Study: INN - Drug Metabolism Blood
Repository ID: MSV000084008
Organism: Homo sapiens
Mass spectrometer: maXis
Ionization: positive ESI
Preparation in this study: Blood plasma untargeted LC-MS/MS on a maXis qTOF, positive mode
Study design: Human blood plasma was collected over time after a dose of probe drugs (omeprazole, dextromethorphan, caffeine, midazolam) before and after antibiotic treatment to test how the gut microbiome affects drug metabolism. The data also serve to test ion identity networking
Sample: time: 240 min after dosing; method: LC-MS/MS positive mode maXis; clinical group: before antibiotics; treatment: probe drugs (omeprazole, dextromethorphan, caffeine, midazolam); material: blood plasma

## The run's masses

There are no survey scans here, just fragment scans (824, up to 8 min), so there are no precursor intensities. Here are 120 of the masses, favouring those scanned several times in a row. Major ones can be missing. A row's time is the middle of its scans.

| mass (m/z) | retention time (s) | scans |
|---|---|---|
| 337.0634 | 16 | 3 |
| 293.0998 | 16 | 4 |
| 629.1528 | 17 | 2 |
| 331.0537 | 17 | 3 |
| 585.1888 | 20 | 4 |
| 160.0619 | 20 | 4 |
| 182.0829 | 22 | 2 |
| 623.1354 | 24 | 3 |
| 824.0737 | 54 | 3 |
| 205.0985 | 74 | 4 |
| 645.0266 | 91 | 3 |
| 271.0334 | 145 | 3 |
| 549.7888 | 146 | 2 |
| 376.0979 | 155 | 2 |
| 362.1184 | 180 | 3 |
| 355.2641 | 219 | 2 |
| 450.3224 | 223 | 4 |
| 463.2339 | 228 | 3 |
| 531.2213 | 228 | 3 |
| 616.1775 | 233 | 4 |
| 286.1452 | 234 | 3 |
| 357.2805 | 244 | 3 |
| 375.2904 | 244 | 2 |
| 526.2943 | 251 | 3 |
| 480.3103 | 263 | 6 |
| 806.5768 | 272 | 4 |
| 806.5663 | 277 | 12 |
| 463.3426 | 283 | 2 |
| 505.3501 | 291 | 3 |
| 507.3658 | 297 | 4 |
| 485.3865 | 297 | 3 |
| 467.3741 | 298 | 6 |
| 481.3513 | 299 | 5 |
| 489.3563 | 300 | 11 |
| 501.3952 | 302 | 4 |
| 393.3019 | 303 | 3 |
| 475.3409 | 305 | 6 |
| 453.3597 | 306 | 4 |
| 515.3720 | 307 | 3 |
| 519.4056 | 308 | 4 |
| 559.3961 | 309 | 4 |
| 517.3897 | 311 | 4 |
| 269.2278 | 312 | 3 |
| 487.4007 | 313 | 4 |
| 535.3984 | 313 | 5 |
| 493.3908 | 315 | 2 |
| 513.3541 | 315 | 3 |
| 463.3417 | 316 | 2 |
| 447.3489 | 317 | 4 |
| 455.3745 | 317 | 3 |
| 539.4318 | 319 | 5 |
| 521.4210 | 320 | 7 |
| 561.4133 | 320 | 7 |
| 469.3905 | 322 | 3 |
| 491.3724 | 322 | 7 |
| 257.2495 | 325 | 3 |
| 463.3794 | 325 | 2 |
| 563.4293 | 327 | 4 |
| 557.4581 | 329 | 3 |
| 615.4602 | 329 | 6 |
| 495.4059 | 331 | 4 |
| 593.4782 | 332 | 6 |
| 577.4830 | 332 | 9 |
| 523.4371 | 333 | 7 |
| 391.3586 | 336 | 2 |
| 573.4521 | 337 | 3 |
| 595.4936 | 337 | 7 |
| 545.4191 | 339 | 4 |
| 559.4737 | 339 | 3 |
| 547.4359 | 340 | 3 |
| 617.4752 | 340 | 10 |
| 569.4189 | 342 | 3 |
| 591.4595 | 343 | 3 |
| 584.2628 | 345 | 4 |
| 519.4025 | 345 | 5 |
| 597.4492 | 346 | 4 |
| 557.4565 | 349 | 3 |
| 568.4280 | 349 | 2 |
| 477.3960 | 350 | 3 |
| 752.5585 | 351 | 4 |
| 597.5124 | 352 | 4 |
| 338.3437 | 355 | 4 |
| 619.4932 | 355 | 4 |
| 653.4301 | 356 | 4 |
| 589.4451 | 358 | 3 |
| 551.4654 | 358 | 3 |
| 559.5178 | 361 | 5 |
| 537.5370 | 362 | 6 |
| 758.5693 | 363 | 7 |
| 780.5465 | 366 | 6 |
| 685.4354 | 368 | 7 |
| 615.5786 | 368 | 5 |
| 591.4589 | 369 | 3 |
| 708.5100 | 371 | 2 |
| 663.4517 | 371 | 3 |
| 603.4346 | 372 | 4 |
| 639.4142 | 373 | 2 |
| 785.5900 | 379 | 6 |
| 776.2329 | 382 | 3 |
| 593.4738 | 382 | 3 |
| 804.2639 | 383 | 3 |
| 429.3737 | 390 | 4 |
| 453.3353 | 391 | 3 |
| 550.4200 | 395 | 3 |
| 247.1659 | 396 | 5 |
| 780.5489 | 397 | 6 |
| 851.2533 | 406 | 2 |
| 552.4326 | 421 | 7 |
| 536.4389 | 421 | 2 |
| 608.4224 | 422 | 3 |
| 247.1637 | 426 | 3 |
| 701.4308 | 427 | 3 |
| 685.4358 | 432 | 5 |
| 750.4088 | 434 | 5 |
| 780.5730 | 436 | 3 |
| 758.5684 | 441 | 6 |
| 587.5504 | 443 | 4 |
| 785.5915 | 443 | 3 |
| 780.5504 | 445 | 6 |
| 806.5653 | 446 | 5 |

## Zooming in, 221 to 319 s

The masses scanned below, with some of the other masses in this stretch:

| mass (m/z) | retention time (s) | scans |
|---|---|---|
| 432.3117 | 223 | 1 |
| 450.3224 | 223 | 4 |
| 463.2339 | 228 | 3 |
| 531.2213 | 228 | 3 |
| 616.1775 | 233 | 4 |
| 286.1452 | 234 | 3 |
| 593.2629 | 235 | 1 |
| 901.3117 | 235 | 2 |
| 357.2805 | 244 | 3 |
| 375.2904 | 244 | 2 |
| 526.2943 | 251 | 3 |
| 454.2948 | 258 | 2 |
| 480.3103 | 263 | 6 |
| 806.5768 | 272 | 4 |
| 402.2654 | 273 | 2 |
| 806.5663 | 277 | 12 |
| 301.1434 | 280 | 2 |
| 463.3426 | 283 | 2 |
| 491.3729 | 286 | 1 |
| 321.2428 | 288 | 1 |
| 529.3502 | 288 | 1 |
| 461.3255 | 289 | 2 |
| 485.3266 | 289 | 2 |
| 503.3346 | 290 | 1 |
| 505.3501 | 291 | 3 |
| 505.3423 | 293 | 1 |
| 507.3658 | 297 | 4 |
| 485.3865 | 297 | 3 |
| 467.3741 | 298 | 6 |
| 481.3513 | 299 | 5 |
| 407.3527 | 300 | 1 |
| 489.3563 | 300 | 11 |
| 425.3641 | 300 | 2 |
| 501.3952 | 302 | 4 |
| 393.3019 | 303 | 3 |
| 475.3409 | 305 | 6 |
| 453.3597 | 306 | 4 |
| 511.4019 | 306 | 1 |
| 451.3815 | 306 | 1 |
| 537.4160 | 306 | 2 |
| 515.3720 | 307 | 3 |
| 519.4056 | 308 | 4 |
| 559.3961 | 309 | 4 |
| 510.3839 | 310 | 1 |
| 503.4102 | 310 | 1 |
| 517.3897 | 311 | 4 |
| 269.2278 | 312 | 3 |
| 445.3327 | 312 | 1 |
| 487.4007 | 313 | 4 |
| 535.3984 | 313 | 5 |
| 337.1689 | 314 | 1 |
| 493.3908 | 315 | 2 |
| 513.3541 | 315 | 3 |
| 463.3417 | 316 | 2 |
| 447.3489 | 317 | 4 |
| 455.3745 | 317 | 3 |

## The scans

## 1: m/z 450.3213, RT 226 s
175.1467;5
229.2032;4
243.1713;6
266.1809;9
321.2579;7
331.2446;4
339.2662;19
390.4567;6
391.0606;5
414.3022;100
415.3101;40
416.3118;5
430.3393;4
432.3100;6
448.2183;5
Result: Tentative: glycodeoxycholic acid (C26H43NO5, [M+H]+), C(CC(=O)NCC(=O)O)C(C)C1CCC2C3CCC4CC(O)CCC4(C)C3CC(O)C12C, or a close isomer. Alternative with the same formula: Glycohyodeoxycholic acid (CC(CCC(=O)NCC(=O)O)C1CCC2C3CC(O)C4CC(O)CCC4(C)C3CCC12C). (Lipids and lipid-like molecules / Steroids and steroid derivatives).
Peak formulas, by exact mass:
432.3100 C26H42NO4+
414.3022 C26H40NO3+
339.2662 C24H35O+
321.2579 C24H33+

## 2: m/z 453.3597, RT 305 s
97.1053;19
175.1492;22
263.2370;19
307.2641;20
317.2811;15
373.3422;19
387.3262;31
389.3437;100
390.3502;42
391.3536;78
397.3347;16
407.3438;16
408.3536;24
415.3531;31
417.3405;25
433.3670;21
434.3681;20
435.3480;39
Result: Best ion formula, uncertain: C27H49O5+. A better scan would help confirm this.
Peak formulas, by exact mass:
435.3480 C27H47O4+
417.3405 C27H45O3+
397.3347 C24H45O4+
391.3536 C26H47O2+
389.3437 C26H45O2+
387.3262 C26H43O2+
373.3422 C26H45O+
317.2811 C22H37O+
307.2641 C20H35O2+
263.2370 C18H31O+
175.1492 C13H19+
Possible structures for C27H48O5 [M+H]+ (probability):
5alpha-cholestan-3beta,6beta,15alpha,16beta,26-pentol, CC(CO)CCCC(C)C1C(O)C(O)C2C3CC(O)C4CC(O)CCC4(C)C3CCC12C: 0.06
5alpha-cholestan-3beta,6alpha,8beta,15alpha,24S-triol, CC(C)C(O)CCC(C)C1CC(O)C2C1(C)CCC1C3(C)CCC(O)CC3C(O)CC12O: 0.05
CC(CO)CCCC(C)C1CC(O)C2C3CC(O)C4(O)CC(O)CCC4(C)C3CCC12C: 0.04
not listed: 0.85

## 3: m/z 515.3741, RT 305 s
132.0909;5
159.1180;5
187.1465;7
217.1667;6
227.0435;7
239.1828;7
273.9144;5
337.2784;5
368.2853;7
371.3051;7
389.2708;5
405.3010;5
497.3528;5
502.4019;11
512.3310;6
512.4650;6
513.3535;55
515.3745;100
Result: Best ion formula, uncertain: C30H52NaO5+. Another ion of the same compound would help confirm this.

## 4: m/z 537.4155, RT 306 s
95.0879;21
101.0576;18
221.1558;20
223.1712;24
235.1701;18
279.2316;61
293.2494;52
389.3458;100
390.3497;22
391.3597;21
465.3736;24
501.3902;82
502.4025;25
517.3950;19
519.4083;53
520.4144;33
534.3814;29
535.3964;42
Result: Ion C32H57O6+, likely [M+H]+ of C32H56O6; structure open. A better scan would help confirm this.
Peak formulas, by exact mass:
519.4083 C32H55O5+
501.3902 C32H53O4+
465.3736 C32H49O2+
391.3597 C26H47O2+
389.3458 C26H45O2+
293.2494 C19H33O2+
279.2316 C18H31O2+
235.1701 C15H23O2+
223.1712 C14H23O2+
221.1558 C14H21O2+

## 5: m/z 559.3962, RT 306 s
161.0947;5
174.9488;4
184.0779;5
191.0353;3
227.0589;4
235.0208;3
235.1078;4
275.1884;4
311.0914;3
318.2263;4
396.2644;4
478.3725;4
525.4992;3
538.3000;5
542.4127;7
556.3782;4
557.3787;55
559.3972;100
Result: Elutes with scan 4, and the two masses fit one molecule, C32H56O6, as [M+H]+ there and [M+Na]+ here. That would make the ion C32H56NaO6+.

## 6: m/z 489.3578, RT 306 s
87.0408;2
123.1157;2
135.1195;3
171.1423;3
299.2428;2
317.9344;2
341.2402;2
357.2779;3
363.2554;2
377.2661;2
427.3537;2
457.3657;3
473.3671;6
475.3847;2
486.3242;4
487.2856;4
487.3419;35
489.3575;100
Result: The ion is C30H49O5+. A better scan would help confirm this.

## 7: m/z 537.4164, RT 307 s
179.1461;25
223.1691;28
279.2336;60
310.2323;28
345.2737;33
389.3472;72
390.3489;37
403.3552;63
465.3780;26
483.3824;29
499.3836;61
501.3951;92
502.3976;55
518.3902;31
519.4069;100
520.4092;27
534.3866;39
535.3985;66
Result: Best ion formula, uncertain: C32H57O6+.
Peak formulas, by exact mass:
519.4069 C32H55O5+
501.3951 C32H53O4+
483.3824 C32H51O3+
465.3780 C32H49O2+
403.3552 C27H47O2+
279.2336 C18H31O2+
223.1691 C14H23O2+
Possible structures for C32H56O6 [M+H]+ (probability):
C=CC=CC(C)C1OC(=O)CCCCC(C)C(O)CC(O)C=CC(C)C(O)C(C)CC(C)CCC(O)C1C: 0.31
C=CC=CC(C)C(O)C(C)C1CCC(C)CC(C)C(O)C(C)C=CC(O)CC(O)C(C)CCCCC(=O)O1: 0.06
not listed: 0.63

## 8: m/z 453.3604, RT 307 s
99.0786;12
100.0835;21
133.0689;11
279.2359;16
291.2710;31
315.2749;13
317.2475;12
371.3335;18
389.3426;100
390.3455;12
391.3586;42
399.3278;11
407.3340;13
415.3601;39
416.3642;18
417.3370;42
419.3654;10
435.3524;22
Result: Best ion formula, uncertain: C27H49O5+. A better scan would help confirm this.
Peak formulas, by exact mass:
417.3370 C27H45O3+
399.3278 C27H43O2+
391.3586 C26H47O2+
389.3426 C26H45O2+
371.3335 C26H43O+
291.2710 C20H35O+
99.0786 C6H11O+
Possible structures for C27H48O5 [M+H]+ (probability):
5alpha-cholestan-3beta,6beta,15alpha,16beta,26-pentol, CC(CO)CCCC(C)C1C(O)C(O)C2C3CC(O)C4CC(O)CCC4(C)C3CCC12C: 0.06
5alpha-cholestan-3beta,6alpha,8beta,15alpha,24S-triol, CC(C)C(O)CCC(C)C1CC(O)C2C1(C)CCC1C3(C)CCC(O)CC3C(O)CC12O: 0.05
CC(CO)CCCC(C)C1CC(O)C2C3CC(O)C4(O)CC(O)CCC4(C)C3CCC12C: 0.04
not listed: 0.85

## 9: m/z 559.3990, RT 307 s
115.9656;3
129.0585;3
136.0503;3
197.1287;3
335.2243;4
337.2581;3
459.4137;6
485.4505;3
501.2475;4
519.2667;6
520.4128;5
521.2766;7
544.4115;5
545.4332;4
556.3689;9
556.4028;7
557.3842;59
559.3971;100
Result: Comes out with scan 4, and together they fit one molecule, C32H56O6, as [M+H]+ there and [M+Na]+ here. That would make the ion C32H56NaO6+.

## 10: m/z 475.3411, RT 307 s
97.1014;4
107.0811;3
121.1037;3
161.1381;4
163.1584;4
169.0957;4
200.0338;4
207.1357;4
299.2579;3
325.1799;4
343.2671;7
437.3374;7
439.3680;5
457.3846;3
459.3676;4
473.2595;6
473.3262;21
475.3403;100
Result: Best ion formula, uncertain: C29H47O5+. A better scan would help confirm this.

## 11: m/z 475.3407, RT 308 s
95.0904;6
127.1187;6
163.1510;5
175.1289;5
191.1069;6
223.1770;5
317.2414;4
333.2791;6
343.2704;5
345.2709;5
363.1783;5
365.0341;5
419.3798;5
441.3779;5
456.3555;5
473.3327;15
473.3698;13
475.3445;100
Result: Best ion formula, uncertain: C29H47O5+. A better scan would help confirm this.

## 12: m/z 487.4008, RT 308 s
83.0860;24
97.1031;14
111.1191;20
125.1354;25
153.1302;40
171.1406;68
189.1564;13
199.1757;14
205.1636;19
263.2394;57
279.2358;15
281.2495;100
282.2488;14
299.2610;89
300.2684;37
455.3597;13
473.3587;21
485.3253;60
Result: Best ion formula, uncertain: C28H55O6+.
Peak formulas, by exact mass:
299.2610 C18H35O3+
281.2495 C18H33O2+
263.2394 C18H31O+
97.1031 C7H13+
83.0860 C6H11+

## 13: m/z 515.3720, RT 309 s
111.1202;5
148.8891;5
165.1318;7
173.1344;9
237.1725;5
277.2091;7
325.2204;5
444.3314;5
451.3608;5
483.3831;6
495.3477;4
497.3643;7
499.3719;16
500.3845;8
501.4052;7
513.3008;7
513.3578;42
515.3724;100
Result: Best ion formula, uncertain: C30H52NaO5+. Another ion of the same compound would help confirm this.

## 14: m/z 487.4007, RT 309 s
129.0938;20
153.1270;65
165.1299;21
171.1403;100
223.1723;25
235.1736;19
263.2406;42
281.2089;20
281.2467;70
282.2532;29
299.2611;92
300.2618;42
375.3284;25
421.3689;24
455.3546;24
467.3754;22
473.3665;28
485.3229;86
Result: Best ion formula, uncertain: C28H55O6+.

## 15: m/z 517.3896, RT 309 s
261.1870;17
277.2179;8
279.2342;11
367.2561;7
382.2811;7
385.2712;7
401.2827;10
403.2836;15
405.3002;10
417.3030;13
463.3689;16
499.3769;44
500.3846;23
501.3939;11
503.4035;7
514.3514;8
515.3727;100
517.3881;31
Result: Best ion formula, uncertain: C32H53O5+. A better scan would help confirm this.
Peak formulas, by exact mass:
517.3881 precursor
499.3769 C32H51O4+
417.3030 C26H41O4+
405.3002 C25H41O4+
403.2836 C25H39O4+
401.2827 C29H37O+
385.2712 C25H37O3+
279.2342 C18H31O2+
277.2179 C18H29O2+
261.1870 C17H25O2+

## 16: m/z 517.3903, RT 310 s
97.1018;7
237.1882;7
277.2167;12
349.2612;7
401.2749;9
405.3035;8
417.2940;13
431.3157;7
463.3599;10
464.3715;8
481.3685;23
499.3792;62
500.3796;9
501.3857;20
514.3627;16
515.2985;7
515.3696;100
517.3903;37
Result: Best ion formula, uncertain: C32H53O5+.

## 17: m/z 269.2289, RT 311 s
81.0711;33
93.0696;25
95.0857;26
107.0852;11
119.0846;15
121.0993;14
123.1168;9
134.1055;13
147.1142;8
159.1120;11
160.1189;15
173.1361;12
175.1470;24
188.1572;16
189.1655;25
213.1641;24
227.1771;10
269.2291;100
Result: Best ion formula, uncertain: C20H29+.
Peak formulas, by exact mass:
269.2291 precursor
227.1771 C17H23+
213.1641 C16H21+
189.1655 C14H21+
175.1470 C13H19+
123.1168 C9H15+
119.0846 C9H11+
107.0852 C8H11+
95.0857 C7H11+
93.0696 C7H9+
81.0711 C6H9+
Possible structures for C20H28 [M+H]+ (probability):
Anhydrovitamin A, C=CC(C)=CC=CC(C)=CC=C1C(C)=CCCC1(C)C: 0.25
CC1=CC2=CCC3C4CC=CC4(C)CCC3C2(C)CC1: 0.05
not listed: 0.70

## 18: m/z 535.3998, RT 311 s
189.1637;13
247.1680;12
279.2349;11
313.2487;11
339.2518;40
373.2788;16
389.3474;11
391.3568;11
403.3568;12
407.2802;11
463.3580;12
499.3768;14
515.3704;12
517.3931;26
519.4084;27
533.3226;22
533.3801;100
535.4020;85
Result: Best ion formula, uncertain: C32H55O6+.

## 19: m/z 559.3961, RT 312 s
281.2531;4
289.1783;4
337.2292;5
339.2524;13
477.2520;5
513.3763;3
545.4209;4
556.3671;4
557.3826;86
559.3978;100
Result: Elutes with scan 4, and together they fit one molecule, C32H56O6, as [M+H]+ there and [M+Na]+ here. That would make the ion C32H56NaO6+.

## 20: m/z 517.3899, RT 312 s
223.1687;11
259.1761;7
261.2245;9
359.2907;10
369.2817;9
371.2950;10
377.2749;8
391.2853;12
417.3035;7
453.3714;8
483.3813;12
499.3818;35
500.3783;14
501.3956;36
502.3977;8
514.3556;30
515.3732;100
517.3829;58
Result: Best ion formula, uncertain: C32H53O5+.

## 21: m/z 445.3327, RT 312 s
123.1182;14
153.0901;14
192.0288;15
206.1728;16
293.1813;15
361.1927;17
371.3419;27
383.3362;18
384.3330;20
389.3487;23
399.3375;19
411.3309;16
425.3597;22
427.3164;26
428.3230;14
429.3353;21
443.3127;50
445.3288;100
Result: Small ions: 123.1182 C9H15+. No formula scored well. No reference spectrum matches.

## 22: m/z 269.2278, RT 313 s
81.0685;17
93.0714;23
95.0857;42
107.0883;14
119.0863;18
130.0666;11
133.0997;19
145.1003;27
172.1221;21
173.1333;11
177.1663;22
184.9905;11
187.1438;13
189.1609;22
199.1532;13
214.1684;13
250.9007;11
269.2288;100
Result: Best ion formula, uncertain: C20H29+.

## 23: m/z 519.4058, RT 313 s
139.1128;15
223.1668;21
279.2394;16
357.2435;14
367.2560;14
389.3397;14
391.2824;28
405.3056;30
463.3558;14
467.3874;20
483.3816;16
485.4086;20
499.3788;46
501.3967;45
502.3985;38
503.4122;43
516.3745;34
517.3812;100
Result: Appears at about the same time as scan 4, and together they fit one molecule, C32H56O6, as [M+H]+ there and [M+H-H2O]+ here. That would make the ion C32H55O5+.

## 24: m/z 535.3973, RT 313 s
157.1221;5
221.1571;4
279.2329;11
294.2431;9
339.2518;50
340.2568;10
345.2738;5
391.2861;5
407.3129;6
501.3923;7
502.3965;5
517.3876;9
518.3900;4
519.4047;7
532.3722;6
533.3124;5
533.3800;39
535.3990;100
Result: Best ion formula, uncertain: C32H55O6+. A better scan would help confirm this.

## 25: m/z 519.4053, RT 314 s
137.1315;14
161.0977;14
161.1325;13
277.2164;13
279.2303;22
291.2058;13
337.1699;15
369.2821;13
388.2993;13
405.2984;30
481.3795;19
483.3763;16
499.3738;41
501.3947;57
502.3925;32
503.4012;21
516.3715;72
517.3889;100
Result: Appears at about the same time as scan 4, and together they fit one molecule, C32H56O6, as [M+H]+ there and [M+H-H2O]+ here. So this ion is probably C32H55O5+.

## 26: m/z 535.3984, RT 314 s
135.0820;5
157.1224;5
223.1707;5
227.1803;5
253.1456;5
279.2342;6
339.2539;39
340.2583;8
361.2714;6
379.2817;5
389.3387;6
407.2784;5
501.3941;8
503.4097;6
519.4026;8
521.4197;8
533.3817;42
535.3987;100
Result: Best ion formula, uncertain: C32H55O6+. A better scan would help confirm this.
Peak formulas, by exact mass:
535.3987 precursor
407.2784 C24H39O5+
389.3387 C26H45O2+
379.2817 C23H39O4+
361.2714 C23H37O3+
339.2539 C20H35O4+
279.2342 C18H31O2+
253.1456 C14H21O4+
227.1803 C17H23+
223.1707 C14H23O2+
157.1224 C9H17O2+
135.0820 C9H11O+

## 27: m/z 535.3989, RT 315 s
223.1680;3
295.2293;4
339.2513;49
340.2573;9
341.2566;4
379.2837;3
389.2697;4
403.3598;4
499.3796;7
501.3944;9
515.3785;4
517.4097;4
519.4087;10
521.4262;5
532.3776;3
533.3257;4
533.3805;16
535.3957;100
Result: Best ion formula, uncertain: C32H55O6+. A better scan would help confirm this.
Peak formulas, by exact mass:
535.3957 precursor
499.3796 C32H51O4+
403.3598 C27H47O2+
389.2697 C24H37O4+
379.2837 C23H39O4+
339.2513 C20H35O4+
295.2293 C18H31O3+
223.1680 C14H23O2+

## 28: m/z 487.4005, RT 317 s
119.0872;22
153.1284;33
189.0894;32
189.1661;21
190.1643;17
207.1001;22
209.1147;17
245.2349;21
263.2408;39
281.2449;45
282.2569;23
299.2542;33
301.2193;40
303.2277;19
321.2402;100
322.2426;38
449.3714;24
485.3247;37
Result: The ion is C28H55O6+. A better scan would help confirm this. Some main peaks are unassigned, so the spectrum may be mixed.

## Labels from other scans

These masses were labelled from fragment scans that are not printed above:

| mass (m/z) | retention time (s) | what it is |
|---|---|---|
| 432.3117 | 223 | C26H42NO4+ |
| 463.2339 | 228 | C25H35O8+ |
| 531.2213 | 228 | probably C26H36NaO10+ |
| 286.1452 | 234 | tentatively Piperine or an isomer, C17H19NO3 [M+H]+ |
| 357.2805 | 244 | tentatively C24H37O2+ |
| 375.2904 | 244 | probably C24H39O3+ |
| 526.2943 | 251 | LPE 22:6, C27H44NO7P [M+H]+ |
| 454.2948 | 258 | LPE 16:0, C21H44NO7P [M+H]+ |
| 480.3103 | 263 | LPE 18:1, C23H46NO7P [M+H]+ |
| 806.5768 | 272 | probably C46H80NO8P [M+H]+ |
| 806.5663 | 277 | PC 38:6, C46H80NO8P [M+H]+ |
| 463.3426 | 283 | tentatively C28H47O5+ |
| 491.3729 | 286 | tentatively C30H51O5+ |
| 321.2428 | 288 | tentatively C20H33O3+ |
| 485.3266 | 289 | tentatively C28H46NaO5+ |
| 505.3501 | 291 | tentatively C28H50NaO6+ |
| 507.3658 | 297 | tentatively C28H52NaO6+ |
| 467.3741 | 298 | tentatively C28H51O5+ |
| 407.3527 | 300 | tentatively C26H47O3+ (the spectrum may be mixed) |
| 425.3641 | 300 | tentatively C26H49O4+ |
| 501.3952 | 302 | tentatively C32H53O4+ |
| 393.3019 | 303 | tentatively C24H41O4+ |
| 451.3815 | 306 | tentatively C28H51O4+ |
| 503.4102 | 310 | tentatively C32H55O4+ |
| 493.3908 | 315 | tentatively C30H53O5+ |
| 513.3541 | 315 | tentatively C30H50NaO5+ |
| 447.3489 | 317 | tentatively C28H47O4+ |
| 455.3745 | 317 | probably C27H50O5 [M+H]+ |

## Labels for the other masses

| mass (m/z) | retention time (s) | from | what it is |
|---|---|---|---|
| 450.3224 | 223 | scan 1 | tentatively glycodeoxycholic acid or an isomer, C26H43NO5 [M+H]+ |
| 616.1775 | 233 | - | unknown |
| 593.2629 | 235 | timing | probably [2M+Na]+ of the molecule that gives 286.1452 (tentatively Piperine or an isomer) |
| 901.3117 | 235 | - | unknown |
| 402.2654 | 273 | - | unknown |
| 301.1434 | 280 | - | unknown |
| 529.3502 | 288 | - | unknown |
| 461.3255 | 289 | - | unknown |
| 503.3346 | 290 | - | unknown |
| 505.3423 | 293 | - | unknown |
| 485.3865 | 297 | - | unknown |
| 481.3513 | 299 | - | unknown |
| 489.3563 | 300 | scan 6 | probably C30H49O5+ |
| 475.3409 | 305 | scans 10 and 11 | tentatively C29H47O5+ |
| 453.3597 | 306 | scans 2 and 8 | tentatively C27H49O5+ |
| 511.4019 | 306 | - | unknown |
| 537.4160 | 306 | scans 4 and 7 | probably C32H56O6 [M+H]+ |
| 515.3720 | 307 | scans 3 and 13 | tentatively C30H52NaO5+ |
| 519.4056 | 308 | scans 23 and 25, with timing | probably [M+H-H2O]+ of the molecule that gives 537.4160 (C32H56O6) |
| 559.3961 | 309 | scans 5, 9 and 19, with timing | probably [M+Na]+ of the molecule that gives 537.4160 (C32H56O6) |
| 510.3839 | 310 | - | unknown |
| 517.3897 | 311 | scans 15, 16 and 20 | tentatively C32H53O5+ |
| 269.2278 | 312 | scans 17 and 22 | tentatively C20H29+ |
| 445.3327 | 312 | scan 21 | unknown |
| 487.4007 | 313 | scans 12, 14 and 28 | tentatively C28H55O6+ |
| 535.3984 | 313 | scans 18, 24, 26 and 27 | tentatively C32H55O6+ |
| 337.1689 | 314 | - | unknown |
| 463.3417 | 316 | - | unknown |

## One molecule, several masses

- At 234 s, 2 masses probably come from one molecule, tentatively Piperine or an isomer (C17H19NO3): 286.1452 [M+H]+ and 593.2629 [2M+Na]+.
- At 306 s, 3 masses probably come from one molecule, C32H56O6: 537.4160 [M+H]+, 559.3961 [M+Na]+ and 519.4056 [M+H-H2O]+.